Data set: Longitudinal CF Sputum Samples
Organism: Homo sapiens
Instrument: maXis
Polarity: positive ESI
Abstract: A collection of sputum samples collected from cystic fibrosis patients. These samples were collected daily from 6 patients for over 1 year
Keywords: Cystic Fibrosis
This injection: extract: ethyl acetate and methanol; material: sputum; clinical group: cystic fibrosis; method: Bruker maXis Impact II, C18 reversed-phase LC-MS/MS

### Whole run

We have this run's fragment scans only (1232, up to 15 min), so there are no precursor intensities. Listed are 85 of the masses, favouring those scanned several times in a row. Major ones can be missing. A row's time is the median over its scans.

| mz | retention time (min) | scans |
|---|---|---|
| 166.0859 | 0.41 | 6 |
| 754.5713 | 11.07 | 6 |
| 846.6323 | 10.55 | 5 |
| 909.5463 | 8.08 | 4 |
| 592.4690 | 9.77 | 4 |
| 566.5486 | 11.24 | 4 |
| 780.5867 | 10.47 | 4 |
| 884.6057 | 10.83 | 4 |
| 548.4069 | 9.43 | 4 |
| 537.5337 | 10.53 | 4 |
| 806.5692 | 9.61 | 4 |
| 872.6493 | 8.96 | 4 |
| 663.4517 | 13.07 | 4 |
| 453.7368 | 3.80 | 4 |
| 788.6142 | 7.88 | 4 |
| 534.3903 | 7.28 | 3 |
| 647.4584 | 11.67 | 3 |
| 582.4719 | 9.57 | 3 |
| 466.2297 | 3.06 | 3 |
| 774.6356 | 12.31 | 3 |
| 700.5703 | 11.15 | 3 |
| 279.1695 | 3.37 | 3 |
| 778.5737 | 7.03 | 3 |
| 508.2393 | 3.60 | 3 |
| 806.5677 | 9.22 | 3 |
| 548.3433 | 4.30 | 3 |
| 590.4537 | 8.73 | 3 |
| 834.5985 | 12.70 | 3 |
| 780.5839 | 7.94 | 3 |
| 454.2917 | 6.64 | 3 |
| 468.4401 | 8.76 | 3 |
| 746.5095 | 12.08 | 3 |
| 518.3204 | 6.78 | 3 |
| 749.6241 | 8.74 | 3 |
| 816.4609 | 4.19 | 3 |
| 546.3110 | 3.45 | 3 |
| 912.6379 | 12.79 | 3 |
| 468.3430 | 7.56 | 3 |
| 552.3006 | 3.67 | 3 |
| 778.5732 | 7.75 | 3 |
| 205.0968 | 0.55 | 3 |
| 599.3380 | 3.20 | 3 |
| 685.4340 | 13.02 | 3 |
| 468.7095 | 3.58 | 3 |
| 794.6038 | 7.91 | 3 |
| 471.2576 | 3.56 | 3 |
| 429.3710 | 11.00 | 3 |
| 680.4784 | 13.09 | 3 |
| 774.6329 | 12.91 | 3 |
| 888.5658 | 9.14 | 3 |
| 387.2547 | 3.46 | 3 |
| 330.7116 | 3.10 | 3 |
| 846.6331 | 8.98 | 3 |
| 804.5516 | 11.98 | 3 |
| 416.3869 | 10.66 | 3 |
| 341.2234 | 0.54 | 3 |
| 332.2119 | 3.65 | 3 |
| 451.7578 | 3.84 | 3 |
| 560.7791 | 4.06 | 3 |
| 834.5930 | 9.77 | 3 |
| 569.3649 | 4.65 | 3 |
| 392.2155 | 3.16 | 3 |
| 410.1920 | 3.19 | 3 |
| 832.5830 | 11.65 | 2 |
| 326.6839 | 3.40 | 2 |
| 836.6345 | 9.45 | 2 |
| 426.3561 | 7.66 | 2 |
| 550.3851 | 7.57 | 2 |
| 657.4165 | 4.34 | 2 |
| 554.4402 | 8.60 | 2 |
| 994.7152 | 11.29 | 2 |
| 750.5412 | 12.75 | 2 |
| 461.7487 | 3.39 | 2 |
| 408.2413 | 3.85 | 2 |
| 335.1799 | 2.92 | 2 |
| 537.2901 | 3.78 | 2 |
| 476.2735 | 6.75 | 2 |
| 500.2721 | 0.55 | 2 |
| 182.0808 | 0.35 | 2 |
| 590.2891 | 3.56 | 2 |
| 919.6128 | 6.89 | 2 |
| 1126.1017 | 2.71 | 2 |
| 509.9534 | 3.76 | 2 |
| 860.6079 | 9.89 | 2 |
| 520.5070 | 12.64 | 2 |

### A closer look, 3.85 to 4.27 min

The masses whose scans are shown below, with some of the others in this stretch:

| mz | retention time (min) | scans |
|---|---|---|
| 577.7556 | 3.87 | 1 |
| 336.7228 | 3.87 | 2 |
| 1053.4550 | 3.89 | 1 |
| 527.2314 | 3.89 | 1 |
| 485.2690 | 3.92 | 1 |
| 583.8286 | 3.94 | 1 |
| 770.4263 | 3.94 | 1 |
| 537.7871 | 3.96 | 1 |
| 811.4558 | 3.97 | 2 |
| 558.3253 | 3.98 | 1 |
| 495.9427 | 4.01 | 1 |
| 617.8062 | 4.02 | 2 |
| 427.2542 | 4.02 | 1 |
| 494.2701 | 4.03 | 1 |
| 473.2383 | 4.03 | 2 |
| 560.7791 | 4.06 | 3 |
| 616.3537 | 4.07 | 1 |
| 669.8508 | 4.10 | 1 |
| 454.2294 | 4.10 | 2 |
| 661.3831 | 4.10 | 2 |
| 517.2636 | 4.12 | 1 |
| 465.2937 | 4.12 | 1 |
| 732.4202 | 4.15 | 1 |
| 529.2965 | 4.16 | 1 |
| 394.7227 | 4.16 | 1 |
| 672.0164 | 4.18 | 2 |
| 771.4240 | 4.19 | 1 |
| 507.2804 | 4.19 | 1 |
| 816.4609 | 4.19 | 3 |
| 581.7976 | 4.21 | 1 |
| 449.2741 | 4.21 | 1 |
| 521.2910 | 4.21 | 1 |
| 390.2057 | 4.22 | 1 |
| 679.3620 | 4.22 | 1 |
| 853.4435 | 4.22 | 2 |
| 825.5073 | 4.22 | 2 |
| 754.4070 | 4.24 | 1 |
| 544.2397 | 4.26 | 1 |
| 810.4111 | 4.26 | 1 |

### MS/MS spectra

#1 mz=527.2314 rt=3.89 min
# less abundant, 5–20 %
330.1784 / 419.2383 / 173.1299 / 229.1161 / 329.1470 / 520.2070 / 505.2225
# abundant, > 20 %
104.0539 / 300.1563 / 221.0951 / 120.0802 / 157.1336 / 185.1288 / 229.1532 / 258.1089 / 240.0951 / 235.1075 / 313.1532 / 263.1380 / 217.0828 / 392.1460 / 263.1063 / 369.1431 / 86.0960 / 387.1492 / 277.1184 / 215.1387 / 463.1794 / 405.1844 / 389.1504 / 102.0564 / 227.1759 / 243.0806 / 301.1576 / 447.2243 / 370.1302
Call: Fragments with one fitting formula: 157.1336 C8H17N2O+, 120.0802 C8H10N+, 86.0960 C5H12N+. Commonly read as 120.0802 (phenylalanine immonium), 86.0960 (leucine or isoleucine immonium), though other structures fit. No confident formula. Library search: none.

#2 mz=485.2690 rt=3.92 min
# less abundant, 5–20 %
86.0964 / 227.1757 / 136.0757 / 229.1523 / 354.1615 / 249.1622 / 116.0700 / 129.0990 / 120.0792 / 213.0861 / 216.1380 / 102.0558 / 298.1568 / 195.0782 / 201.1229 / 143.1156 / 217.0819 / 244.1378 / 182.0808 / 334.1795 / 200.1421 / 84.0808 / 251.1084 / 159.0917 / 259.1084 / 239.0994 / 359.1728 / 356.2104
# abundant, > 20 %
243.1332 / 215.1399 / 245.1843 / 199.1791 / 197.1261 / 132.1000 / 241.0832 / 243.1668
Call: Fragments with one fitting formula: 136.0757 C8H10NO+, 116.0700 C5H10NO2+, 86.0964 C5H12N+, 84.0808 C5H10N+. Commonly read as 136.0757 (tyrosine immonium), 86.0964 (leucine or isoleucine immonium), though other structures fit. No confident formula. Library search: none.

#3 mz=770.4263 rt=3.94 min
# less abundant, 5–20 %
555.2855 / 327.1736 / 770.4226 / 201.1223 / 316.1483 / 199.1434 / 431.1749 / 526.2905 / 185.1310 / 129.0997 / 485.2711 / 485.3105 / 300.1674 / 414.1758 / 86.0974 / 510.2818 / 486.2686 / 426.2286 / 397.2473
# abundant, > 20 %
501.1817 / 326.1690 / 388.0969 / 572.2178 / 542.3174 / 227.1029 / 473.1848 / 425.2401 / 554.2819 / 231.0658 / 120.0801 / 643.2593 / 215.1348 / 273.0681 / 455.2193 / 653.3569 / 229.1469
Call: Likely formula C35H59N7O12 ([M+H]+, ion C35H60N7O12+).
Fragment ions:
120.0801 C8H10N+
185.1310 C14H17+
199.1434 C10H19N2O2+
201.1223 C9H17N2O3+
229.1469 C15H19NO+•
326.1690 C15H24N3O5+
397.2473 C24H33N2O3+
431.1749 C17H27N4O9+
501.1817 C20H29N4O11+
510.2818 C25H40N3O8+
554.2819 C25H40N5O9+
572.2178 C23H34N5O12+ (C12H26N2 lost)
653.3569 C26H51N7O12+•
770.4226 C35H60N7O12+ precursor

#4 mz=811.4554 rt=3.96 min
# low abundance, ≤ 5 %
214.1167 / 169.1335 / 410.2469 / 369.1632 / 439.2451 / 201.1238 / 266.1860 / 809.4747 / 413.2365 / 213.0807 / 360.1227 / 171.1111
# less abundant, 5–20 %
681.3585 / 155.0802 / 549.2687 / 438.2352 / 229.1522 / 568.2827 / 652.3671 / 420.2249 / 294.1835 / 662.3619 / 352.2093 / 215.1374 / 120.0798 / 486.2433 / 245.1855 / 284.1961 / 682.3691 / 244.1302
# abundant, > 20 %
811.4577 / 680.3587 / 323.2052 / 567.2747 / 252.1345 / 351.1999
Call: Best ion formula, uncertain: C37H63N8O12+. This ion alone may not settle the call.
Fragment ions:
120.0798 C8H10N+
155.0802 C7H11N2O2+
169.1335 C9H17N2O+
201.1238 C9H17N2O3+
244.1302 C11H14N7+
245.1855 C12H25N2O3+
252.1345 C12H18N3O3+
266.1860 C14H24N3O2+
284.1961 C14H26N3O3+
294.1835 C20H24NO+
549.2687 C29H41O10+
811.4577 C37H63N8O12+ precursor

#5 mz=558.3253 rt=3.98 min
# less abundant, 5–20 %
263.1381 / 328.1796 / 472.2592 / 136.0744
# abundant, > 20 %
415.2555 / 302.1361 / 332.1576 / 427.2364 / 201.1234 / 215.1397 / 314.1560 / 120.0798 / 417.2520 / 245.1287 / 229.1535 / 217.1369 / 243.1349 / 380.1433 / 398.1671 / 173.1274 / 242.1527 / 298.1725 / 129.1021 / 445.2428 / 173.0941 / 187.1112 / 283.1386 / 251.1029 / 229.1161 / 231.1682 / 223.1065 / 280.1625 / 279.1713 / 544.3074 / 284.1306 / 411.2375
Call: Fragments with one fitting formula: 129.1021 C6H13N2O+, 120.0798 C8H10N+. Commonly read as 120.0798 (phenylalanine immonium), though other structures fit. No confident formula. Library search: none.

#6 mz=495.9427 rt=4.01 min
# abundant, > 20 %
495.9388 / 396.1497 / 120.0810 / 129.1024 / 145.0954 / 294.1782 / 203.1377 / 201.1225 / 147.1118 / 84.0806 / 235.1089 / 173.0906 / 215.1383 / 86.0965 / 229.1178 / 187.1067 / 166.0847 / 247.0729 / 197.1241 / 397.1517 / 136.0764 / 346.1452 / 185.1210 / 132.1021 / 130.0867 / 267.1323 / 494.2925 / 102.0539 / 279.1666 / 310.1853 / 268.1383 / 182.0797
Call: Fragments with one fitting formula: 147.1118 C6H15N2O2+, 132.1021 C6H14NO2+, 130.0867 C6H12NO2+, 129.1024 C6H13N2O+, 120.0810 C8H10N+, 102.0539 C4H8NO2+, 86.0965 C5H12N+, 84.0806 C5H10N+. Commonly read as 120.0810 (phenylalanine immonium), 86.0965 (leucine or isoleucine immonium), 84.0806 (lysine or pipecolate immonium), though other structures fit. No confident formula. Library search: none.

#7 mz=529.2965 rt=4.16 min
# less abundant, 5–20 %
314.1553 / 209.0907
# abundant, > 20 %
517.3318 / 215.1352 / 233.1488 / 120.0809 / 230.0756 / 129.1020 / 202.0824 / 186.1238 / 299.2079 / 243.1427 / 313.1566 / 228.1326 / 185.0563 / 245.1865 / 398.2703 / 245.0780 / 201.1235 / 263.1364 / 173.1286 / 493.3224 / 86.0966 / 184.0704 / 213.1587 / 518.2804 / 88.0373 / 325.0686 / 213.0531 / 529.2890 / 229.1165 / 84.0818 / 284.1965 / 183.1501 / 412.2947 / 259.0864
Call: Fragments with one fitting formula: 129.1020 C6H13N2O+, 120.0809 C8H10N+, 86.0966 C5H12N+. Commonly read as 120.0809 (phenylalanine immonium), though other structures fit. No confident formula. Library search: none.

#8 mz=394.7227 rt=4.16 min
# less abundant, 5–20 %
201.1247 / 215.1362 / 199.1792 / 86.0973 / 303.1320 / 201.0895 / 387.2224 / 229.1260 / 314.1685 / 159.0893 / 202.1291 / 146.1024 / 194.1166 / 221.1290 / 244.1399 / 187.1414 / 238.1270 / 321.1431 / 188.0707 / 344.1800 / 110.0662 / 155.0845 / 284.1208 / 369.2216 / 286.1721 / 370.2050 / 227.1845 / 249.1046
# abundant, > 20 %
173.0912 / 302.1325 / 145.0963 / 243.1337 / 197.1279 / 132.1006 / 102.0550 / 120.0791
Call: Fragments with one fitting formula: 173.0912 C7H13N2O3+, 155.0845 C12H11+, 145.0963 C6H13N2O2+, 102.0550 C4H8NO2+. No confident formula. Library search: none.

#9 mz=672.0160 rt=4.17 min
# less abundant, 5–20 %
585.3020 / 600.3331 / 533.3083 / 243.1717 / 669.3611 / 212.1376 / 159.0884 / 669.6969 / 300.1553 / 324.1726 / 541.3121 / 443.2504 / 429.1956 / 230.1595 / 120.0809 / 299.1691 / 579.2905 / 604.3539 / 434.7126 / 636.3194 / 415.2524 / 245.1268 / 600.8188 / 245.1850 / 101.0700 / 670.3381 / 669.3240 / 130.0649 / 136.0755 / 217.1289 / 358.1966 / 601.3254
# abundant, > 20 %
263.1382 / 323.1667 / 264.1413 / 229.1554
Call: Fragments with one fitting formula: 136.0755 C8H10NO+, 130.0649 C9H8N+, 120.0809 C8H10N+, 101.0700 C4H9N2O+. No confident formula. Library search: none.

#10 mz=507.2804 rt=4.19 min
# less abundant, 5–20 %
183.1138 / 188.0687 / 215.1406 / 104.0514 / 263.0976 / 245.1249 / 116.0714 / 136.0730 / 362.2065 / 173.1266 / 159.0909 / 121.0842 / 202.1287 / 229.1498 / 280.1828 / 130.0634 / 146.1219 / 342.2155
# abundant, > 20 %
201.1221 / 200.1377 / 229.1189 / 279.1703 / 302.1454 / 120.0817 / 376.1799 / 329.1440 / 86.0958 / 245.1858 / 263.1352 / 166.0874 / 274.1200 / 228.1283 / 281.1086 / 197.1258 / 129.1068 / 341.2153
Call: Best ion formula, uncertain: C25H39N4O7+.
Ranked candidates for C25H38N4O7 [M+H]+:
CC(C)CC(NC(=O)C(NC(=O)C(N)CCC(=O)O)C(C)C)C(=O)NC(Cc1ccccc1)C(=O)O, p=10%
something else, p=90%
Fragment ions:
86.0958 C5H12N+
159.0909 C10H11N2+
188.0687 C9H8N4O+•
200.1377 C9H18N3O2+
201.1221 C9H17N2O3+
215.1406 C13H17N3+•
229.1189 C10H17N2O4+
245.1858 C12H25N2O3+
263.0976 C8H15N4O6+
263.1352 C9H19N4O5+
279.1703 C15H23N2O3+
280.1828 C20H24O+•
281.1086 C8H17N4O7+
302.1454 C13H22N2O6+•
329.1440 C13H21N4O6+ (C12H18O lost)
342.2155 C20H28N3O2+ (C5H11NO5 lost)
362.2065 C19H28N3O4+ (C6H11NO3 lost)

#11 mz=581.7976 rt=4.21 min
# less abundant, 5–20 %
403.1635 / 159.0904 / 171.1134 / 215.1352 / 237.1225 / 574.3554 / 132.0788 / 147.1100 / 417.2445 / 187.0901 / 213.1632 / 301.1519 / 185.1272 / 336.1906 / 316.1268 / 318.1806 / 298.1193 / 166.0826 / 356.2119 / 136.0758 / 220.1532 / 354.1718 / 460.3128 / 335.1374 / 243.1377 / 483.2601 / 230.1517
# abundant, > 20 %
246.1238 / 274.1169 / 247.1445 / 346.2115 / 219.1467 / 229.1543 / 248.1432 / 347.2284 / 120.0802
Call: Fragments with one fitting formula: 159.0904 C10H11N2+, 136.0758 C8H10NO+, 120.0802 C8H10N+. Commonly read as 159.0904 (tryptophan immonium), 120.0802 (phenylalanine immonium), though other structures fit. No confident formula. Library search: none.

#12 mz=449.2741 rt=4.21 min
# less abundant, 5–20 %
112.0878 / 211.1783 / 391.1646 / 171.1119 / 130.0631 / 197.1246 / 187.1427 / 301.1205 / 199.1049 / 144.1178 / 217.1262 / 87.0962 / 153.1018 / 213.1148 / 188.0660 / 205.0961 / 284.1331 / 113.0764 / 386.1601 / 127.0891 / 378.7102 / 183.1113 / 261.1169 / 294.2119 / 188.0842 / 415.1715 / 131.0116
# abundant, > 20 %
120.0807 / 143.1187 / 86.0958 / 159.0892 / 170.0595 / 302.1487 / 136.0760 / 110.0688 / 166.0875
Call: Best ion formula, uncertain: C23H37N4O5+.
Fragment ions:
86.0958 C5H12N+
120.0807 C8H10N+
136.0760 C8H10NO+
153.1018 C8H13N2O+
170.0595 C11H8NO+
171.1119 C8H15N2O2+
183.1113 C9H15N2O2+
187.1427 C9H19N2O2+
188.0660 C6H10N3O4+
197.1246 C5H17N4O4+
205.0961 C11H13N2O2+
213.1148 C14H15NO+•
302.1487 C16H20N3O3+ (C7H17NO2 lost)

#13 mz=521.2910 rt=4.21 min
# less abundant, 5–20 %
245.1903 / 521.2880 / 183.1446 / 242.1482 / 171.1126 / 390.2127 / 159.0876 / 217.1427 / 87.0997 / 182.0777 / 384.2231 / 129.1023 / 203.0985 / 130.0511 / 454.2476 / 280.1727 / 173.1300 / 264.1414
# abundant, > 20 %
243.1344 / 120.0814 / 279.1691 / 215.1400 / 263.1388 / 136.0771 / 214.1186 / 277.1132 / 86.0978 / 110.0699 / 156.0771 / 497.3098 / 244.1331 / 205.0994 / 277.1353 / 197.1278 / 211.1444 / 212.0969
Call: Fragments with one fitting formula: 129.1023 C6H13N2O+, 120.0814 C8H10N+. Commonly read as 120.0814 (phenylalanine immonium), though other structures fit. No confident formula. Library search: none.

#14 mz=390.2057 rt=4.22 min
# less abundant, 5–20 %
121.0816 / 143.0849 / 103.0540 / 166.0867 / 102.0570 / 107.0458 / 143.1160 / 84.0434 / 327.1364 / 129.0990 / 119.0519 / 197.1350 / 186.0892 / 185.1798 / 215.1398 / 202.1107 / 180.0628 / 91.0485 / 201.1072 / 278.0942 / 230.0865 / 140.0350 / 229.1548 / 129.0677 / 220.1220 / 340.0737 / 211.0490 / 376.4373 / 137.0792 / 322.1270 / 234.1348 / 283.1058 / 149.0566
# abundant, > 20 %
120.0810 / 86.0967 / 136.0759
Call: Fragments with one fitting formula: 166.0867 C9H12NO2+, 143.0849 C11H11+, 136.0759 C8H10NO+, 120.0810 C8H10N+, 103.0540 C8H7+, 86.0967 C5H12N+, 84.0434 C4H6NO+. Commonly read as 136.0759 (tyrosine immonium), 120.0810 (phenylalanine immonium), 86.0967 (leucine or isoleucine immonium), though other structures fit. No confident formula. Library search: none.

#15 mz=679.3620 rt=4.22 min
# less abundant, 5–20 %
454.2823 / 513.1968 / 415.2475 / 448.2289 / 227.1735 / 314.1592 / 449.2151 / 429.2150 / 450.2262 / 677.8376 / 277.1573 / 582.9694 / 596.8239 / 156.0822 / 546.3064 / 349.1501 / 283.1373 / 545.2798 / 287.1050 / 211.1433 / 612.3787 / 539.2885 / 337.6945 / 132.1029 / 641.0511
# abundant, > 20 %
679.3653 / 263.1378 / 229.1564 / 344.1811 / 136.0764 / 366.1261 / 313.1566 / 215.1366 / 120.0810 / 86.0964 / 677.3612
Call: Fragments with one fitting formula: 120.0810 C8H10N+, 86.0964 C5H12N+. Commonly read as 120.0810 (phenylalanine immonium), 86.0964 (leucine or isoleucine immonium), though other structures fit. No confident formula. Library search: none.

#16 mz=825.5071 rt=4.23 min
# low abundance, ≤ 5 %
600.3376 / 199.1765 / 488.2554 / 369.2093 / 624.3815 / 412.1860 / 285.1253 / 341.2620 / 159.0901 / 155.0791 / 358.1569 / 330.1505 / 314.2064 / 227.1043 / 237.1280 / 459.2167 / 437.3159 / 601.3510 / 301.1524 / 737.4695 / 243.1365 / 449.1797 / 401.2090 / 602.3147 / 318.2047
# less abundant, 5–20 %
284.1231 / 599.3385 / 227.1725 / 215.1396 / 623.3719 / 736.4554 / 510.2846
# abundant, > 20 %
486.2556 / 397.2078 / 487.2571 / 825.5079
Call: Best ion formula, uncertain: C39H69N8O11+.
Fragment ions:
215.1396 C10H19N2O3+
227.1725 C8H19N8+
510.2846 C19H40N7O9+
600.3376 C30H50NO11+
736.4554 C36H62N7O9+ (C3H7NO2 lost)
825.5079 C39H69N8O11+ precursor

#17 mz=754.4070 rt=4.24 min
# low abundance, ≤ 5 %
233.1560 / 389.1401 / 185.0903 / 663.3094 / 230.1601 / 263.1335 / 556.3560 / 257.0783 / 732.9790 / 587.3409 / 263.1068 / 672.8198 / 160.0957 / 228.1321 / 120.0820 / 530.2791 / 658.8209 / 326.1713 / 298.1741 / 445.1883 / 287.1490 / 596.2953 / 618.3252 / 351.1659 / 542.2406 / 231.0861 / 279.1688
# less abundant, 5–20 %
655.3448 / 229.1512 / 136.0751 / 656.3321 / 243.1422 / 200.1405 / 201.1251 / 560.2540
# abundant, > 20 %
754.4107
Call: Likely formula C36H57N7O9 ([M+Na]+, ion C36H57N7NaO9+). This ion alone may not settle the call.
Fragment ions:
136.0751 C8H10NO+
160.0957 C7H14NO3+
185.0903 C6H11N5O2+•
200.1405 C12H19NNa+
201.1251 C12H18NaO+
228.1321 C8H19N3NaO3+
229.1512 C9H22N2NaO3+
230.1601 C9H20N5O2+
243.1422 C8H20N4NaO3+
445.1883 C16H30N4NaO9+
560.2540 C26H39N3NaO9+ (C10H18N4 lost)
655.3448 C33H47N6O8+
656.3321 C30H47N7NaO8+ (C6H10O lost)
754.4107 C36H57N7NaO9+ precursor

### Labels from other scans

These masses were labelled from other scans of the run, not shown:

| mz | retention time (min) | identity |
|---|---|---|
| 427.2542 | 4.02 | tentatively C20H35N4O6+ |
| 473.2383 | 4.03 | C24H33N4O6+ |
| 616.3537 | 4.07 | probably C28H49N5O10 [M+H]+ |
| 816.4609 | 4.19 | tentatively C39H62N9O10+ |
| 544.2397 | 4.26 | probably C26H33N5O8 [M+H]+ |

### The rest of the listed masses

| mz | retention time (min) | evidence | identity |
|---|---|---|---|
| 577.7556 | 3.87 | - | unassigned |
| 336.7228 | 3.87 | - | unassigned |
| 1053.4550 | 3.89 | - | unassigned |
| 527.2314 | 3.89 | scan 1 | unassigned |
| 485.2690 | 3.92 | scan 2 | unassigned |
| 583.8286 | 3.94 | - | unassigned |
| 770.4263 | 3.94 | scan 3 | probably C35H59N7O12 [M+H]+ |
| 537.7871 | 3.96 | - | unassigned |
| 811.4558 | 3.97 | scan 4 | tentatively C37H63N8O12+ |
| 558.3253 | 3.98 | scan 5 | unassigned |
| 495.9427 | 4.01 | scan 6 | unassigned |
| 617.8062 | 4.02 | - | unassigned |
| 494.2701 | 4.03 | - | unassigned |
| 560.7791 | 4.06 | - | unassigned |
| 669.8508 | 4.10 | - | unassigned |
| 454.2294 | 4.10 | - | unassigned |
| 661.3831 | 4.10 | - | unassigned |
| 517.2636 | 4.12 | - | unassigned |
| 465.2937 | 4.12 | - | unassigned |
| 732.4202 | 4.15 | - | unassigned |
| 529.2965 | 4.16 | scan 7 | unassigned |
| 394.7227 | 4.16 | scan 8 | unassigned |
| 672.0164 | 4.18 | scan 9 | unassigned |
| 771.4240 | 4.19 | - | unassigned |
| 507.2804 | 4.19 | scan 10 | tentatively C25H39N4O7+ |
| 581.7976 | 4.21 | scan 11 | unassigned |
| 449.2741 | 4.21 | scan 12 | tentatively C23H37N4O5+ |
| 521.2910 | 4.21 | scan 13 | unassigned |
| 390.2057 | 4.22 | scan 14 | unassigned |
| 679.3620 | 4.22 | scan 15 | unassigned |
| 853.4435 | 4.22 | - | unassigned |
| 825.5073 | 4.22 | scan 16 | tentatively C39H69N8O11+ |
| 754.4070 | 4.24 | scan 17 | probably C36H57N7O9 [M+Na]+ |
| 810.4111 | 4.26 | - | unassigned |